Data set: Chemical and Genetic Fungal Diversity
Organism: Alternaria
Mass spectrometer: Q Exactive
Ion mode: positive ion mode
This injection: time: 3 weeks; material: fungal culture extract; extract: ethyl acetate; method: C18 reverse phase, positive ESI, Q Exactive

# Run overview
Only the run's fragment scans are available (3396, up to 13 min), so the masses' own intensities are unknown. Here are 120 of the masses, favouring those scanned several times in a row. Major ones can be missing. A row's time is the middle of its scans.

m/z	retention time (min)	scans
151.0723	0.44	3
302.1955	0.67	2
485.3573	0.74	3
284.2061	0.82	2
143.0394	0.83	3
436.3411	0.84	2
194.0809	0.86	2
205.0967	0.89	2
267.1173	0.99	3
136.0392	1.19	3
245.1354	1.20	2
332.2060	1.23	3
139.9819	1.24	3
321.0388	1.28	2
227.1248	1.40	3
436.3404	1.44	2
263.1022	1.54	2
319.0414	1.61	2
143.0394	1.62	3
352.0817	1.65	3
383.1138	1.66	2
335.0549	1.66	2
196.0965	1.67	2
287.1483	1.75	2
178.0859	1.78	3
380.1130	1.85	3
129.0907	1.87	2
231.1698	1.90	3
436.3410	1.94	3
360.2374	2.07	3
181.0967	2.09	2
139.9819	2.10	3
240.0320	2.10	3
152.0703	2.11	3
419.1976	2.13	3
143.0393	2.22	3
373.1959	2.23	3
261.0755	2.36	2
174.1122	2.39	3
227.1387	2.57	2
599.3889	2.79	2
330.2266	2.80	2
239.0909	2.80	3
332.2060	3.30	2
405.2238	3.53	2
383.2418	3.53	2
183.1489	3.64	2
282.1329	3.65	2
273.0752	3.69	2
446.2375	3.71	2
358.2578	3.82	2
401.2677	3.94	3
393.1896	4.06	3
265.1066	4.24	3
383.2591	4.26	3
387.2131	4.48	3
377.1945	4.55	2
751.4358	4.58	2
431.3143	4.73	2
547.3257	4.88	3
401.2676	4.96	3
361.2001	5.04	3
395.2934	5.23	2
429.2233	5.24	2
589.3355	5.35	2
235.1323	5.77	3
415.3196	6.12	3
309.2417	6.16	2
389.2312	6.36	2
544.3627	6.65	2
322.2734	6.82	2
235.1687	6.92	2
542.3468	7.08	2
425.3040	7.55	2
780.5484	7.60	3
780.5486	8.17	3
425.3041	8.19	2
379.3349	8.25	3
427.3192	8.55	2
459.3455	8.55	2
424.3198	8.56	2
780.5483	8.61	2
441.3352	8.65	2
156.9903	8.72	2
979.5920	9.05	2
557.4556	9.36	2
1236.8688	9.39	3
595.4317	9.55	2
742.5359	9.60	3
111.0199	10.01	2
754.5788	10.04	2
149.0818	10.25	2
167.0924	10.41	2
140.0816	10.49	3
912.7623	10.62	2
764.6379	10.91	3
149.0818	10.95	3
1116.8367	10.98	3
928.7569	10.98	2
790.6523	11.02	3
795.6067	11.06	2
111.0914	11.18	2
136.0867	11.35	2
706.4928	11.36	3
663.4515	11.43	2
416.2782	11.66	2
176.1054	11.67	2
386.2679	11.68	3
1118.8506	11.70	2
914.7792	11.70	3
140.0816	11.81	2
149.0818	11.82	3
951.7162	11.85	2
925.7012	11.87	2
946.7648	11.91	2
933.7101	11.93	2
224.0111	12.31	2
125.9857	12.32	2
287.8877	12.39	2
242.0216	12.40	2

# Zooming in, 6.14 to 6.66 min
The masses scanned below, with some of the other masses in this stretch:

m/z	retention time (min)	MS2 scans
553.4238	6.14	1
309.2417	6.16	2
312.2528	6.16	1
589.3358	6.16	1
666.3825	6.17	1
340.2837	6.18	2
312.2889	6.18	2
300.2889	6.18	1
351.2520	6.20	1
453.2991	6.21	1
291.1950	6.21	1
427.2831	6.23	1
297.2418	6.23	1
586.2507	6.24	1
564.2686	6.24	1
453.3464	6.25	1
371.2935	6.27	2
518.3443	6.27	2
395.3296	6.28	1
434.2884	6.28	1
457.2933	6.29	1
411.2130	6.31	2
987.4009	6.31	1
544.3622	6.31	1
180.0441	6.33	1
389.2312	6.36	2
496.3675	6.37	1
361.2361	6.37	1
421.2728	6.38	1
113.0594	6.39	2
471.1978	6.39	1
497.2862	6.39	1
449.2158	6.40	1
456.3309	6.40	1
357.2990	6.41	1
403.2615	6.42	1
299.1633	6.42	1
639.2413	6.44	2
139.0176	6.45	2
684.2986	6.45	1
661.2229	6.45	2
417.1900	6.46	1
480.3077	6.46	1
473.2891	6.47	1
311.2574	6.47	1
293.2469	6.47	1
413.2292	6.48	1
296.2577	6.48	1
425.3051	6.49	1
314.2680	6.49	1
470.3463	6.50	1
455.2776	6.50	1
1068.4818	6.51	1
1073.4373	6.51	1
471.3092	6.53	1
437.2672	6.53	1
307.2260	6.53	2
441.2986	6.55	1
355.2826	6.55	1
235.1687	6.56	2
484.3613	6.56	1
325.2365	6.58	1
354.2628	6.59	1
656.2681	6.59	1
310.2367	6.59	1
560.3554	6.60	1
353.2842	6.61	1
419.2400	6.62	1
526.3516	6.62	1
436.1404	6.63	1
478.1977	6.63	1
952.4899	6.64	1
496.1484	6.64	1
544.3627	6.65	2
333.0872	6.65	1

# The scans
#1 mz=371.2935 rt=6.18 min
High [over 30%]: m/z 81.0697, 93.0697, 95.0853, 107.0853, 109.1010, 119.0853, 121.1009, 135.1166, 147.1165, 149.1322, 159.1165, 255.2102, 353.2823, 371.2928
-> The ion is C25H39O2+. Confidence 1.00.
Peak assignments: 371.2928 = C25H39O2+ precursor; 353.2823 = C25H37O+; 255.2102 = C19H27+; 159.1165 = C12H15+; 149.1322 = C11H17+; 147.1165 = C11H15+; 135.1166 = C10H15+; 119.0853 = C9H11+; 109.1010 = C8H13+; 107.0853 = C8H11+; 95.0853 = C7H11+; 93.0697 = C7H9+; 81.0697 = C6H9+

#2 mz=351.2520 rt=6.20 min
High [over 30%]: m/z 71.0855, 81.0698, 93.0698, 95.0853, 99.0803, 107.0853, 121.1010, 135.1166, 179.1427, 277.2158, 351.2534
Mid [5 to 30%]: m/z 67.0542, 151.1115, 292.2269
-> The ion is C21H35O4+. Confidence 1.00.
Peak assignments: 351.2534 = C21H35O4+ precursor; 277.2158 = C18H29O2+; 179.1427 = C12H19O+; 151.1115 = C10H15O+; 135.1166 = C10H15+; 107.0853 = C8H11+; 99.0803 = C6H11O+; 95.0853 = C7H11+; 93.0698 = C7H9+; 81.0698 = C6H9+; 71.0855 = C5H11+; 67.0542 = C5H7+

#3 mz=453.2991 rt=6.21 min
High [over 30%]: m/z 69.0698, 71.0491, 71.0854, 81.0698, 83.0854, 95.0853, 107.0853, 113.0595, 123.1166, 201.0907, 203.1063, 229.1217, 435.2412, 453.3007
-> Ion formula probably C29H41O4+. Confidence 0.59.
Peak assignments: 453.3007 = C29H41O4+ precursor; 229.1217 = C15H17O2+; 203.1063 = C13H15O2+; 201.0907 = C13H13O2+; 123.1166 = C9H15+; 113.0595 = C6H9O2+; 107.0853 = C8H11+; 95.0853 = C7H11+; 83.0854 = C6H11+; 81.0698 = C6H9+; 71.0854 = C5H11+; 71.0491 = C4H7O+; 69.0698 = C5H9+
Possible structures for C29H40O4 [M+H]+ (probability): dihydrocelastrol, Cc1c(O)c(O)cc2c1CC=C1C2(C)CCC2(C)C3CC(C)(C(=O)O)CCC3(C)CCC12C, p=35%; something else, p=65%

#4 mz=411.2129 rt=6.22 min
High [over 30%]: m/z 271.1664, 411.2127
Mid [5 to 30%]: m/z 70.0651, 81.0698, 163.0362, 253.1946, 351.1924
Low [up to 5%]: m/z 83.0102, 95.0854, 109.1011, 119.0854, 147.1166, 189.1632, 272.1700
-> Precursor loses C2H4O2 to 351.1924. By mass alone: 147.1166 C11H15+, 119.0854 C9H11+, 109.1011 C8H13+, 95.0854 C7H11+, 81.0698 C6H9+, 70.0651 C4H8N+. Commonly read as 70.0651 (proline immonium), though other structures fit.

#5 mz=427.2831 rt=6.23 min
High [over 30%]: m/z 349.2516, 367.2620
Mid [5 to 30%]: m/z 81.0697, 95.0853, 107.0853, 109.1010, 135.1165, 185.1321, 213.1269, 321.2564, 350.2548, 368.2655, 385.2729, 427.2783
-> The ion is C27H39O4+. Confidence 0.99.
Peak assignments: 427.2783 = C27H39O4+ precursor; 385.2729 = C25H37O3+; 367.2620 = C25H35O2+; 349.2516 = C25H33O+; 321.2564 = C24H33+; 213.1269 = C15H17O+; 185.1321 = C14H17+; 135.1165 = C10H15+; 109.1010 = C8H13+; 107.0853 = C8H11+; 95.0853 = C7H11+; 81.0697 = C6H9+

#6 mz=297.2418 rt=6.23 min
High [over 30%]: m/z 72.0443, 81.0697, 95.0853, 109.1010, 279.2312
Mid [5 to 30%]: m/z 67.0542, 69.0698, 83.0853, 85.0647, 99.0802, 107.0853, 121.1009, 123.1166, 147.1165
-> The ion is C18H33O3+. Confidence 1.00.
Peak assignments: 279.2312 = C18H31O2+; 147.1165 = C11H15+; 123.1166 = C9H15+; 109.1010 = C8H13+; 107.0853 = C8H11+; 99.0802 = C6H11O+; 95.0853 = C7H11+; 85.0647 = C5H9O+; 83.0853 = C6H11+; 81.0697 = C6H9+; 69.0698 = C5H9+; 67.0542 = C5H7+

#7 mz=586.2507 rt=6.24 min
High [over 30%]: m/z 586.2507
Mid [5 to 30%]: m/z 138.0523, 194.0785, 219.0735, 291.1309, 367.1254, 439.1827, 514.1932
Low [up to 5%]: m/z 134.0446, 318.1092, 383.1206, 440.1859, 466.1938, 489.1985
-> C31H37N3NaO7+; most likely C31H37N3O7 as [M+Na]+. No structure assigned. Confidence 0.98. Likely class: Peptidomimetics.
Peak assignments: 586.2507 = C31H37N3NaO7+ precursor; 514.1932 = C27H29N3NaO6+; 489.1985 = C26H30N2NaO6+; 466.1938 = C23H29N3NaO6+; 439.1827 = C22H28N2NaO6+; 383.1206 = C18H20N2NaO6+; 367.1254 = C18H20N2NaO5+; 318.1092 = C18H17NNaO3+; 291.1309 = C13H20N2NaO4+; 219.0735 = C9H12N2NaO3+; 194.0785 = C8H13NNaO3+; 138.0523 = C5H9NNaO2+; 134.0446 = C4H8NO4+
Possible structures for C31H37N3O7 [M+Na]+ (probability): CC1NC(=O)C(C(C)C)OC(=O)C(Cc2ccccc2)NC(=O)C(Cc2ccccc2)OC(=O)C2CCCN2C1=O (in silico), p=14%; something else, p=86%

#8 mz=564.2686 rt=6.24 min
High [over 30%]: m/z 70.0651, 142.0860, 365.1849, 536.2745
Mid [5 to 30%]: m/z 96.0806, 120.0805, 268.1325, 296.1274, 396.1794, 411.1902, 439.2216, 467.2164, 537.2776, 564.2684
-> Elutes with scan 7, and together they fit one molecule, C31H37N3O7, as [M+Na]+ there and [M+H]+ here. That would make the ion C31H38N3O7+.
Peak assignments: 564.2684 = C31H38N3O7+ precursor; 536.2745 = C30H38N3O6+; 467.2164 = C26H31N2O6+; 439.2216 = C25H31N2O5+; 411.1902 = C23H27N2O5+; 396.1794 = C23H26NO5+; 365.1849 = C22H25N2O3+; 296.1274 = C18H18NO3+; 268.1325 = C17H18NO2+; 142.0860 = C7H12NO2+; 120.0805 = C8H10N+; 96.0806 = C6H10N+; 70.0651 = C4H8N+
Possible structures for C31H37N3O7 [M+H]+ (probability): CC1NC(=O)C(C(C)C)OC(=O)C(Cc2ccccc2)NC(=O)C(Cc2ccccc2)OC(=O)C2CCCN2C1=O (in silico), p=18%; something else, p=82%

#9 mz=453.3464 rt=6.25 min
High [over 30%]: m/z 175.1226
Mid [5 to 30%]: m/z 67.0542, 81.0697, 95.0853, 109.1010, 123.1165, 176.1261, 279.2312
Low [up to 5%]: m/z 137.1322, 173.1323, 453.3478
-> Ion formula probably C29H45N2O2+. Confidence 0.82.
Peak assignments: 453.3478 = C29H45N2O2+ precursor; 279.2312 = C18H31O2+; 175.1226 = C11H15N2+; 137.1322 = C10H17+; 123.1165 = C9H15+; 109.1010 = C8H13+; 95.0853 = C7H11+; 81.0697 = C6H9+; 67.0542 = C5H7+

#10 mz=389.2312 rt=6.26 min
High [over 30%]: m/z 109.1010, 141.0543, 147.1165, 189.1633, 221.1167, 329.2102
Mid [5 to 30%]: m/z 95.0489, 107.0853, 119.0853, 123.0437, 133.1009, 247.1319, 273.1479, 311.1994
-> C23H33O5+; most likely C23H32O5 as [M+H]+. No structure assigned. Confidence 0.89. Likely class: Prenol lipids.
Peak assignments: 329.2102 = C21H29O3+; 311.1994 = C21H27O2+; 273.1479 = C17H21O3+; 247.1319 = C15H19O3+; 221.1167 = C13H17O3+; 189.1633 = C14H21+; 147.1165 = C11H15+; 141.0543 = C7H9O3+; 123.0437 = C7H7O2+; 119.0853 = C9H11+; 109.1010 = C8H13+; 107.0853 = C8H11+; 95.0489 = C6H7O+
Possible structures for C23H32O5 [M+H]+ (probability): Tricycloalternarene b, CC(=O)OCC(C)=CCCC(C)C1=CCC2(C)OC3=C(CC12)C(=O)C(O)CC3, p=11%; CC(=O)OC(C)(C)C=CCC(C)C1=CCC2(C)OC3=C(CC12)C(=O)C(O)CC3 (in silico), p=4%; CC(=O)OCC(C)=CCCC(C)C1=CCC2(C)OC3=C(CC12)C(=O)CCC3O (in silico), p=4%; something else, p=81%

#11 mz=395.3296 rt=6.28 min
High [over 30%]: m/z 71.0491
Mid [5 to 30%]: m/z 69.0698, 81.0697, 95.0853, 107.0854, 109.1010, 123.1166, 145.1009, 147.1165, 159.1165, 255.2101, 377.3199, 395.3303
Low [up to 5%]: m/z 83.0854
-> The ion is C28H43O+. Confidence 0.99.
Peak assignments: 395.3303 = C28H43O+ precursor; 377.3199 = C28H41+; 255.2101 = C19H27+; 159.1165 = C12H15+; 147.1165 = C11H15+; 145.1009 = C11H13+; 123.1166 = C9H15+; 109.1010 = C8H13+; 107.0854 = C8H11+; 95.0853 = C7H11+; 83.0854 = C6H11+; 81.0697 = C6H9+; 71.0491 = C4H7O+; 69.0698 = C5H9+

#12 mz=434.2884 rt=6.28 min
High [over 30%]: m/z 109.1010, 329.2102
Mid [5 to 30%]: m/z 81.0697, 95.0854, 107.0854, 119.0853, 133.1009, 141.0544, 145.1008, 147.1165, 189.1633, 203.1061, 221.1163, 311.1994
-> C25H40NO5+; most likely C25H36O5 as [M+NH4]+. No structure assigned. Confidence 0.89. Likely class: Prenol lipids.
Peak assignments: 329.2102 = C21H29O3+; 221.1163 = C13H17O3+; 203.1061 = C13H15O2+; 189.1633 = C14H21+; 147.1165 = C11H15+; 145.1008 = C11H13+; 141.0544 = C7H9O3+; 119.0853 = C9H11+; 109.1010 = C8H13+; 107.0854 = C8H11+; 95.0854 = C7H11+; 81.0697 = C6H9+

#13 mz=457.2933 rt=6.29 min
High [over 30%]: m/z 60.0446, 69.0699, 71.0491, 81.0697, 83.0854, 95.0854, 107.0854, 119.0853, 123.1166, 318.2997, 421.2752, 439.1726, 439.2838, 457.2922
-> Ion formula probably C28H41O5+. Confidence 0.86.
Peak assignments: 457.2922 = C28H41O5+ precursor; 439.2838 = C28H39O4+; 123.1166 = C9H15+; 119.0853 = C9H11+; 107.0854 = C8H11+; 95.0854 = C7H11+; 83.0854 = C6H11+; 81.0697 = C6H9+; 71.0491 = C4H7O+; 69.0699 = C5H9+

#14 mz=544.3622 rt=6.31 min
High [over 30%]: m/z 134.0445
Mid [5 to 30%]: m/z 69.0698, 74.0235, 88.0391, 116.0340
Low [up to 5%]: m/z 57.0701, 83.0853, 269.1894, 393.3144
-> Ion formula probably C32H50NO6+. A better scan would help confirm this. Confidence 0.76.
Peak assignments: 134.0445 = C4H8NO4+; 116.0340 = C4H6NO3+; 88.0391 = C3H6NO2+; 74.0235 = C2H4NO2+; 69.0698 = C5H9+

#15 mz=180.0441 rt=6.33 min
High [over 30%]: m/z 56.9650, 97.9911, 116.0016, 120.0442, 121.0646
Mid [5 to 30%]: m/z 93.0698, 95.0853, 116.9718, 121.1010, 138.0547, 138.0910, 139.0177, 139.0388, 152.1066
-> No annotation.

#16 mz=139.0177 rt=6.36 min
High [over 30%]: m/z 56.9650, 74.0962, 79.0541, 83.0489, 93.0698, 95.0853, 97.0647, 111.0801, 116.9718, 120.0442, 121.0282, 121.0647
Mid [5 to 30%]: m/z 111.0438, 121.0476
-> Likely calcium adduct ion: CaC4H7N2O+. A better scan would help confirm this. Confidence 0.77.

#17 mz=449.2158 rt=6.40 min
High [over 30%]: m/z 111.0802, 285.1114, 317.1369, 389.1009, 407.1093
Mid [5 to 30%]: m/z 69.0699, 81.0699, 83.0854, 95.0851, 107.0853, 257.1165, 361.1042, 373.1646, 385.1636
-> C24H33O8+; most likely C24H32O8 as [M+H]+. No structure assigned. Confidence 0.88.
Peak assignments: 385.1636 = C22H25O6+; 373.1646 = C21H25O6+; 317.1369 = C18H21O5+; 285.1114 = C17H17O4+; 257.1165 = C16H17O3+; 111.0802 = C7H11O+; 107.0853 = C8H11+; 95.0851 = C7H11+; 83.0854 = C6H11+; 81.0699 = C6H9+; 69.0699 = C5H9+

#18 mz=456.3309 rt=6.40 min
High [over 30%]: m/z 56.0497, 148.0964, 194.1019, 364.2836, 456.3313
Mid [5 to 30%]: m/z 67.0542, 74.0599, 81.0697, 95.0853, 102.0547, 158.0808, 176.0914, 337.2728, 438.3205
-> C25H46NO6+; most likely C25H45NO6 as [M+H]+. No structure assigned. Confidence 0.95.
Peak assignments: 456.3313 = C25H46NO6+ precursor; 438.3205 = C25H44NO5+; 364.2836 = C22H38NO3+; 337.2728 = C21H37O3+; 194.1019 = C7H16NO5+; 176.0914 = C7H14NO4+; 158.0808 = C7H12NO3+; 148.0964 = C6H14NO3+; 102.0547 = C4H8NO2+; 95.0853 = C7H11+; 81.0697 = C6H9+; 74.0599 = C3H8NO+; 67.0542 = C5H7+; 56.0497 = C3H6N+

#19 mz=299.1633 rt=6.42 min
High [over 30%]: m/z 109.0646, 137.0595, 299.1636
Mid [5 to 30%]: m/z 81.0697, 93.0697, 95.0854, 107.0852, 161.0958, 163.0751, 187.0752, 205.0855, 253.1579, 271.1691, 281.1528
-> The ion is C19H23O3+. Confidence 1.00.
Peak assignments: 299.1636 = C19H23O3+ precursor; 281.1528 = C19H21O2+; 271.1691 = C18H23O2+; 253.1579 = C18H21O+; 205.0855 = C12H13O3+; 187.0752 = C12H11O2+; 163.0751 = C10H11O2+; 161.0958 = C11H13O+; 137.0595 = C8H9O2+; 109.0646 = C7H9O+; 107.0852 = C8H11+; 95.0854 = C7H11+; 93.0697 = C7H9+; 81.0697 = C6H9+

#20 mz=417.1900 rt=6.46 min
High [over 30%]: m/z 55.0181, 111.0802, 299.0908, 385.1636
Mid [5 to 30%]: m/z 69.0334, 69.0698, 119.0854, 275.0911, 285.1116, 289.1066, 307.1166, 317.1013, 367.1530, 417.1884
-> C23H29O7+; most likely C23H28O7 as [M+H]+. No structure assigned. Confidence 0.85.
Peak assignments: 417.1884 = C23H29O7+ precursor; 385.1636 = C22H25O6+; 367.1530 = C22H23O5+; 317.1013 = C17H17O6+; 307.1166 = C16H19O6+; 299.0908 = C17H15O5+; 289.1066 = C16H17O5+; 285.1116 = C17H17O4+; 275.0911 = C15H15O5+; 119.0854 = C9H11+; 111.0802 = C7H11O+; 69.0698 = C5H9+; 69.0334 = C4H5O+; 55.0181 = C3H3O+

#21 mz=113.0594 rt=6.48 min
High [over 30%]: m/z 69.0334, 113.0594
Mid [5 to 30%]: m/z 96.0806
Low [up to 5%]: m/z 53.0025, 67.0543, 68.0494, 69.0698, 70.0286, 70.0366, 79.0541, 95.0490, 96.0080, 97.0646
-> Tentatively (Hydroxyethyl)methacrylate, C=C(C)C(=O)OCCO (C6H10O3, [M+H-H2O]+). Confidence 0.67.
Peak assignments: 113.0594 = C6H9O2+ precursor; 69.0698 = C5H9+; 69.0334 = C4H5O+
Possible structures for C6H10O3 [M+H-H2O]+ (probability): (Hydroxyethyl)methacrylate, C=C(C)C(=O)OCCO, p=67%; something else, p=33%

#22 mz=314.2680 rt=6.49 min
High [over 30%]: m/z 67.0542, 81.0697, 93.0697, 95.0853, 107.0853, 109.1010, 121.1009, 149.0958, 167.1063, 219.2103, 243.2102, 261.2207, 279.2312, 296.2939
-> Tentatively the lipid FA 18:2;O (C18H32O3, [M+NH4]+). Confidence 0.59.
Peak assignments: 279.2312 = C18H31O2+; 261.2207 = C18H29O+; 243.2102 = C18H27+; 219.2103 = C16H27+; 167.1063 = C10H15O2+; 149.0958 = C10H13O+; 109.1010 = C8H13+; 107.0853 = C8H11+; 95.0853 = C7H11+; 93.0697 = C7H9+; 81.0697 = C6H9+; 67.0542 = C5H7+

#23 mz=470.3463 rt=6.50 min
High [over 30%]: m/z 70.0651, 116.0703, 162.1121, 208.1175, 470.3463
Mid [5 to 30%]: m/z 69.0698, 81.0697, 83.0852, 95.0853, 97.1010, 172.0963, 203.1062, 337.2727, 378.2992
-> The ion is C26H48NO6+. Confidence 0.95.
Peak assignments: 470.3463 = C26H48NO6+ precursor; 378.2992 = C23H40NO3+; 337.2727 = C21H37O3+; 208.1175 = C8H18NO5+; 203.1062 = C13H15O2+; 172.0963 = C8H14NO3+; 162.1121 = C7H16NO3+; 116.0703 = C5H10NO2+; 97.1010 = C7H13+; 95.0853 = C7H11+; 83.0852 = C6H11+; 81.0697 = C6H9+; 70.0651 = C4H8N+; 69.0698 = C5H9+

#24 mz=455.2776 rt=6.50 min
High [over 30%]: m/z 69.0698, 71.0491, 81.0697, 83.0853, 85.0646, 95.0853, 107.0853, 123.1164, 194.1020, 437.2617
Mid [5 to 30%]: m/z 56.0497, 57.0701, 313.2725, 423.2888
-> By mass alone: 123.1164 C9H15+, 107.0853 C8H11+, 95.0853 C7H11+, 85.0646 C5H9O+, 83.0853 C6H11+, 81.0697 C6H9+, 71.0491 C4H7O+, 69.0698 C5H9+, 57.0701 C4H9+, 56.0497 C3H6N+.

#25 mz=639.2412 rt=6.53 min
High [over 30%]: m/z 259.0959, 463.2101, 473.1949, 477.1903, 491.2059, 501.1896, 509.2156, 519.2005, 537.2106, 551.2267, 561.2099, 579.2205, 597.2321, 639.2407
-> [M+H]+ of C34H38O12; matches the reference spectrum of C1=C2C(=O)C(C)(OC(C)=O)C(=O)C(=C3C(=O)C(C)(OC(C)=O)C(=O)C4=COC5(C=C43)CCCC(C)O5)C2CC2(CCCC(C)O2)O1.
Peak assignments: 639.2407 = C34H39O12+ precursor; 597.2321 = C32H37O11+; 579.2205 = C32H35O10+; 561.2099 = C32H33O9+; 551.2267 = C31H35O9+; 537.2106 = C30H33O9+; 519.2005 = C30H31O8+; 509.2156 = C29H33O8+; 501.1896 = C30H29O7+; 491.2059 = C29H31O7+; 477.1903 = C28H29O7+; 473.1949 = C29H29O6+; 463.2101 = C28H31O6+; 259.0959 = C15H15O4+

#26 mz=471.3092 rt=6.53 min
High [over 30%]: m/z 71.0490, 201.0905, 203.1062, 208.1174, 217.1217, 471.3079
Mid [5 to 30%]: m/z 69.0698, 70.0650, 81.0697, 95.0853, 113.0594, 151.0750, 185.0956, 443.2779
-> Precursor loses C2H4 to 443.2779. By mass alone: 113.0594 C6H9O2+, 95.0853 C7H11+, 81.0697 C6H9+, 71.0490 C4H7O+, 70.0650 C4H8N+, 69.0698 C5H9+. Commonly read as 70.0650 (proline immonium), though other structures fit.

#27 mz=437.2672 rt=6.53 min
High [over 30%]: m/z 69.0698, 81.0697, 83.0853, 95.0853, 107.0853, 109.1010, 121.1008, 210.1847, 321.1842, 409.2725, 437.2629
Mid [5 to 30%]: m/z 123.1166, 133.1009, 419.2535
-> Precursor loses CO to 409.2725. By mass alone: 123.1166 C9H15+, 109.1010 C8H13+, 107.0853 C8H11+, 95.0853 C7H11+, 83.0853 C6H11+, 81.0697 C6H9+, 69.0698 C5H9+.

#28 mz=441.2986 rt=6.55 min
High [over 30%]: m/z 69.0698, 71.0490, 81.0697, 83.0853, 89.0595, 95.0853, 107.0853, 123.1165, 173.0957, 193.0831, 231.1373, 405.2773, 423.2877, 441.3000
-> The ion is C28H41O4+. Confidence 0.99.
Peak assignments: 441.3000 = C28H41O4+ precursor; 423.2877 = C28H39O3+; 405.2773 = C28H37O2+; 231.1373 = C15H19O2+; 173.0957 = C12H13O+; 123.1165 = C9H15+; 107.0853 = C8H11+; 95.0853 = C7H11+; 83.0853 = C6H11+; 81.0697 = C6H9+; 71.0490 = C4H7O+; 69.0698 = C5H9+

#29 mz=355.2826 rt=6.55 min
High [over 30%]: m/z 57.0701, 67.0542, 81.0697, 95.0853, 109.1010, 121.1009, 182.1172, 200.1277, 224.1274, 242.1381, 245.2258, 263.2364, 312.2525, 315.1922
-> The ion is C21H39O4+. Confidence 1.00.
Peak assignments: 263.2364 = C18H31O+; 245.2258 = C18H29+; 109.1010 = C8H13+; 95.0853 = C7H11+; 81.0697 = C6H9+; 67.0542 = C5H7+; 57.0701 = C4H9+

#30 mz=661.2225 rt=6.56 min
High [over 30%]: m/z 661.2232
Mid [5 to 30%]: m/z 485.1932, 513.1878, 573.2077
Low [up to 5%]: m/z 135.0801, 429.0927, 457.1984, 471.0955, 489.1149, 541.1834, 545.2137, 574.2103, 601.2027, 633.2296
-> Elutes with scan 25, and together they fit one molecule, C34H38O12, as [M+H]+ there and [M+Na]+ here. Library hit: CC(=O)OC1(C)C(=O)C2=COC3(C=C2C(=C2C(=O)C(C)(OC(C)=O)C(=O)C4=COC5(CCCC(C)O5)CC42)C1=O)CCCC(C)O3; C34H38O12; [M+Na]+.
Peak assignments: 661.2232 = C34H38NaO12+ precursor; 633.2296 = C33H38NaO11+; 601.2027 = C32H34NaO10+; 573.2077 = C31H34NaO9+; 489.1149 = C25H22NaO9+; 485.1932 = C28H30NaO6+; 429.0927 = C23H18NaO7+

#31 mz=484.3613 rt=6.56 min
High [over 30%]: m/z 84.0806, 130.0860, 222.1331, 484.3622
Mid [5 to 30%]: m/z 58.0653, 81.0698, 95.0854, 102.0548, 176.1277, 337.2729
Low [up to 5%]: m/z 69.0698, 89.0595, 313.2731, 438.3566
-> C27H50NO6+; most likely C27H49NO6 as [M+H]+. No structure assigned. Confidence 0.89.
Peak assignments: 484.3622 = C27H50NO6+ precursor; 438.3566 = C26H48NO4+; 337.2729 = C21H37O3+; 313.2731 = C19H37O3+; 222.1331 = C9H20NO5+; 176.1277 = C8H18NO3+; 130.0860 = C6H12NO2+; 102.0548 = C4H8NO2+; 95.0854 = C7H11+; 84.0806 = C5H10N+; 81.0698 = C6H9+; 69.0698 = C5H9+; 58.0653 = C3H8N+

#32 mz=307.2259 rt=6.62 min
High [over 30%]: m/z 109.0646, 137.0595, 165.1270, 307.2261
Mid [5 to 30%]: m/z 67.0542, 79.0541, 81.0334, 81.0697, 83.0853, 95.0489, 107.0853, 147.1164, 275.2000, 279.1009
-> The ion is C19H31O3+. Confidence 1.00.
Peak assignments: 307.2261 = C19H31O3+ precursor; 275.2000 = C18H27O2+; 165.1270 = C11H17O+; 147.1164 = C11H15+; 137.0595 = C8H9O2+; 109.0646 = C7H9O+; 107.0853 = C8H11+; 95.0489 = C6H7O+; 83.0853 = C6H11+; 81.0697 = C6H9+; 81.0334 = C5H5O+; 79.0541 = C6H7+; 67.0542 = C5H7+

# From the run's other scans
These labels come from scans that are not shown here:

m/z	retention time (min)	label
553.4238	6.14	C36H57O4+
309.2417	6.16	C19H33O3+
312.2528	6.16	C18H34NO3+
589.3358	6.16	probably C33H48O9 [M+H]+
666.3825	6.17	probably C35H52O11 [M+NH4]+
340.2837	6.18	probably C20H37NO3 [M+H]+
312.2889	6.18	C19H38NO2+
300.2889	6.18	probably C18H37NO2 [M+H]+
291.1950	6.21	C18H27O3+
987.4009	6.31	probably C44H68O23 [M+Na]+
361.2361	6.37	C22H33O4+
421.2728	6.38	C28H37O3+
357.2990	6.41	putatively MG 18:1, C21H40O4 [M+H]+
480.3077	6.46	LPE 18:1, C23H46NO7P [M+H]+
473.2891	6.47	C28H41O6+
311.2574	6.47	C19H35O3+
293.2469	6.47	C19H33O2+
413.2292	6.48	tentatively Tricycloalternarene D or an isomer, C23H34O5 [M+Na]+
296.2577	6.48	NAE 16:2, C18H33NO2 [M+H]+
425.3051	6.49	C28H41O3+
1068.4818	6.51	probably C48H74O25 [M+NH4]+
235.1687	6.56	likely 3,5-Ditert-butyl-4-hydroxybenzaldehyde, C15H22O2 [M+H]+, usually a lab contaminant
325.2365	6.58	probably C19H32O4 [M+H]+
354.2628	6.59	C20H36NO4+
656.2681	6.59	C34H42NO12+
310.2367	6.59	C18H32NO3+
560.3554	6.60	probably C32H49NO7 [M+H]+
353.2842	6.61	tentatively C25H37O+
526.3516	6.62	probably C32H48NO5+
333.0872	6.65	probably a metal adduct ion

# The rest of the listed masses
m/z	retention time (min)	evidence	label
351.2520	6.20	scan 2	C21H35O4+
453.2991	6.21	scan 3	tentatively C29H41O4+
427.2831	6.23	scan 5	C27H39O4+
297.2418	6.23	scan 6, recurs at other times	C18H33O3+ (perhaps background, or a peak's tail)
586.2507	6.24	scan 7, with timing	probably [M+Na]+ of the molecule that gives 564.2686 (C31H37N3O7)
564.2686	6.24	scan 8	probably C31H37N3O7 [M+H]+
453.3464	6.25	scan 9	tentatively C29H45N2O2+
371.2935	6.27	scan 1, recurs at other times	C25H39O2+ (perhaps background, or a peak's tail)
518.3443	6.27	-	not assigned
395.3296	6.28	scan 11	C28H43O+
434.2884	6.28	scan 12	probably C25H36O5 [M+NH4]+
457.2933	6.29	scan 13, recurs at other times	tentatively C28H41O5+ (perhaps background, or a peak's tail)
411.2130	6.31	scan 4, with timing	probably [M+Na]+ of the molecule that gives 389.2312 (C23H32O5)
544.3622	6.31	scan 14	tentatively C32H50NO6+
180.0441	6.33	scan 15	not assigned
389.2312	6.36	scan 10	probably C23H32O5 [M+H]+
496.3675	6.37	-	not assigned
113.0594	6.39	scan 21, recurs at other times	tentatively (Hydroxyethyl)methacrylate, C6H10O3 [M+H-H2O]+, usually a lab contaminant (perhaps background, or a peak's tail)
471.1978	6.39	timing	probably [M+Na]+ of the molecule that gives 449.2158 (C24H32O8)
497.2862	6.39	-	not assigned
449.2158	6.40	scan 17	probably C24H32O8 [M+H]+
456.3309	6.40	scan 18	probably C25H45NO6 [M+H]+
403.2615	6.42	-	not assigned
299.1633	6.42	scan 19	C19H23O3+
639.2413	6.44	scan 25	putatively CC(=O)OC1(C)C(=O)C2=COC3(C=C2C(=C2C(=O)C(C)(OC(C)=O)C(=O)C4=COC5(CCCC(C)O5)CC42)C1=O)CCCC(C)O3, C34H38O12 [M+H]+
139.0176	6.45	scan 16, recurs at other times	probably a calcium adduct ion (perhaps background, or a peak's tail)
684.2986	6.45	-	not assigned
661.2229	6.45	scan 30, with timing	probably [M+Na]+ of the molecule that gives 639.2413 (C34H38O12)
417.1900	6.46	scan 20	probably C23H28O7 [M+H]+
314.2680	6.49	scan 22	tentatively FA 18:2;O, C18H32O3 [M+NH4]+
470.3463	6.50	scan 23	C26H48NO6+
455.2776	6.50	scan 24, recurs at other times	not assigned (perhaps background, or a peak's tail)
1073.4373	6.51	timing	probably [M+Na]+ of the molecule that gives 1068.4818 (C48H74O25)
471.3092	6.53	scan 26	not assigned
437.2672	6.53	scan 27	not assigned
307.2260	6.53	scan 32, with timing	probably [M+H-H2O]+ of the molecule that gives 325.2365 (C19H32O4)
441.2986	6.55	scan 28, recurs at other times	C28H41O4+ (perhaps background, or a peak's tail)
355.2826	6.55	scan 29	C21H39O4+
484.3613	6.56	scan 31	probably C27H49NO6 [M+H]+
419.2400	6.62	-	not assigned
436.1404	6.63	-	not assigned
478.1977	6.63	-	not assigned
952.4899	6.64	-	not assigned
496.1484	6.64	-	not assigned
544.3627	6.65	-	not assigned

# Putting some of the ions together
- At 6.24 min, 2 masses probably come from one molecule, C31H37N3O7: 564.2686 [M+H]+ and 586.2507 [M+Na]+.
- At 6.36 min, 2 masses probably come from one molecule, C23H32O5: 389.2312 [M+H]+ and 411.2130 [M+Na]+.
- At 6.40 min, 2 masses probably come from one molecule, C24H32O8: 449.2158 [M+H]+ and 471.1978 [M+Na]+.
- At 6.44 min, 2 masses probably come from one molecule, putatively CC(=O)OC1(C)C(=O)C2=COC3(C=C2C(=C2C(=O)C(C)(OC(C)=O)C(=O)C4=COC5(CCCC(C)O5)CC42)C1=O)CCCC(C)O3 (C34H38O12): 639.2413 [M+H]+ and 661.2229 [M+Na]+.
- At 6.51 min, 2 masses probably come from one molecule, C48H74O25: 1068.4818 [M+NH4]+ and 1073.4373 [M+Na]+.
- At 6.58 min, 2 masses probably come from one molecule, C19H32O4: 325.2365 [M+H]+ and 307.2260 [M+H-H2O]+.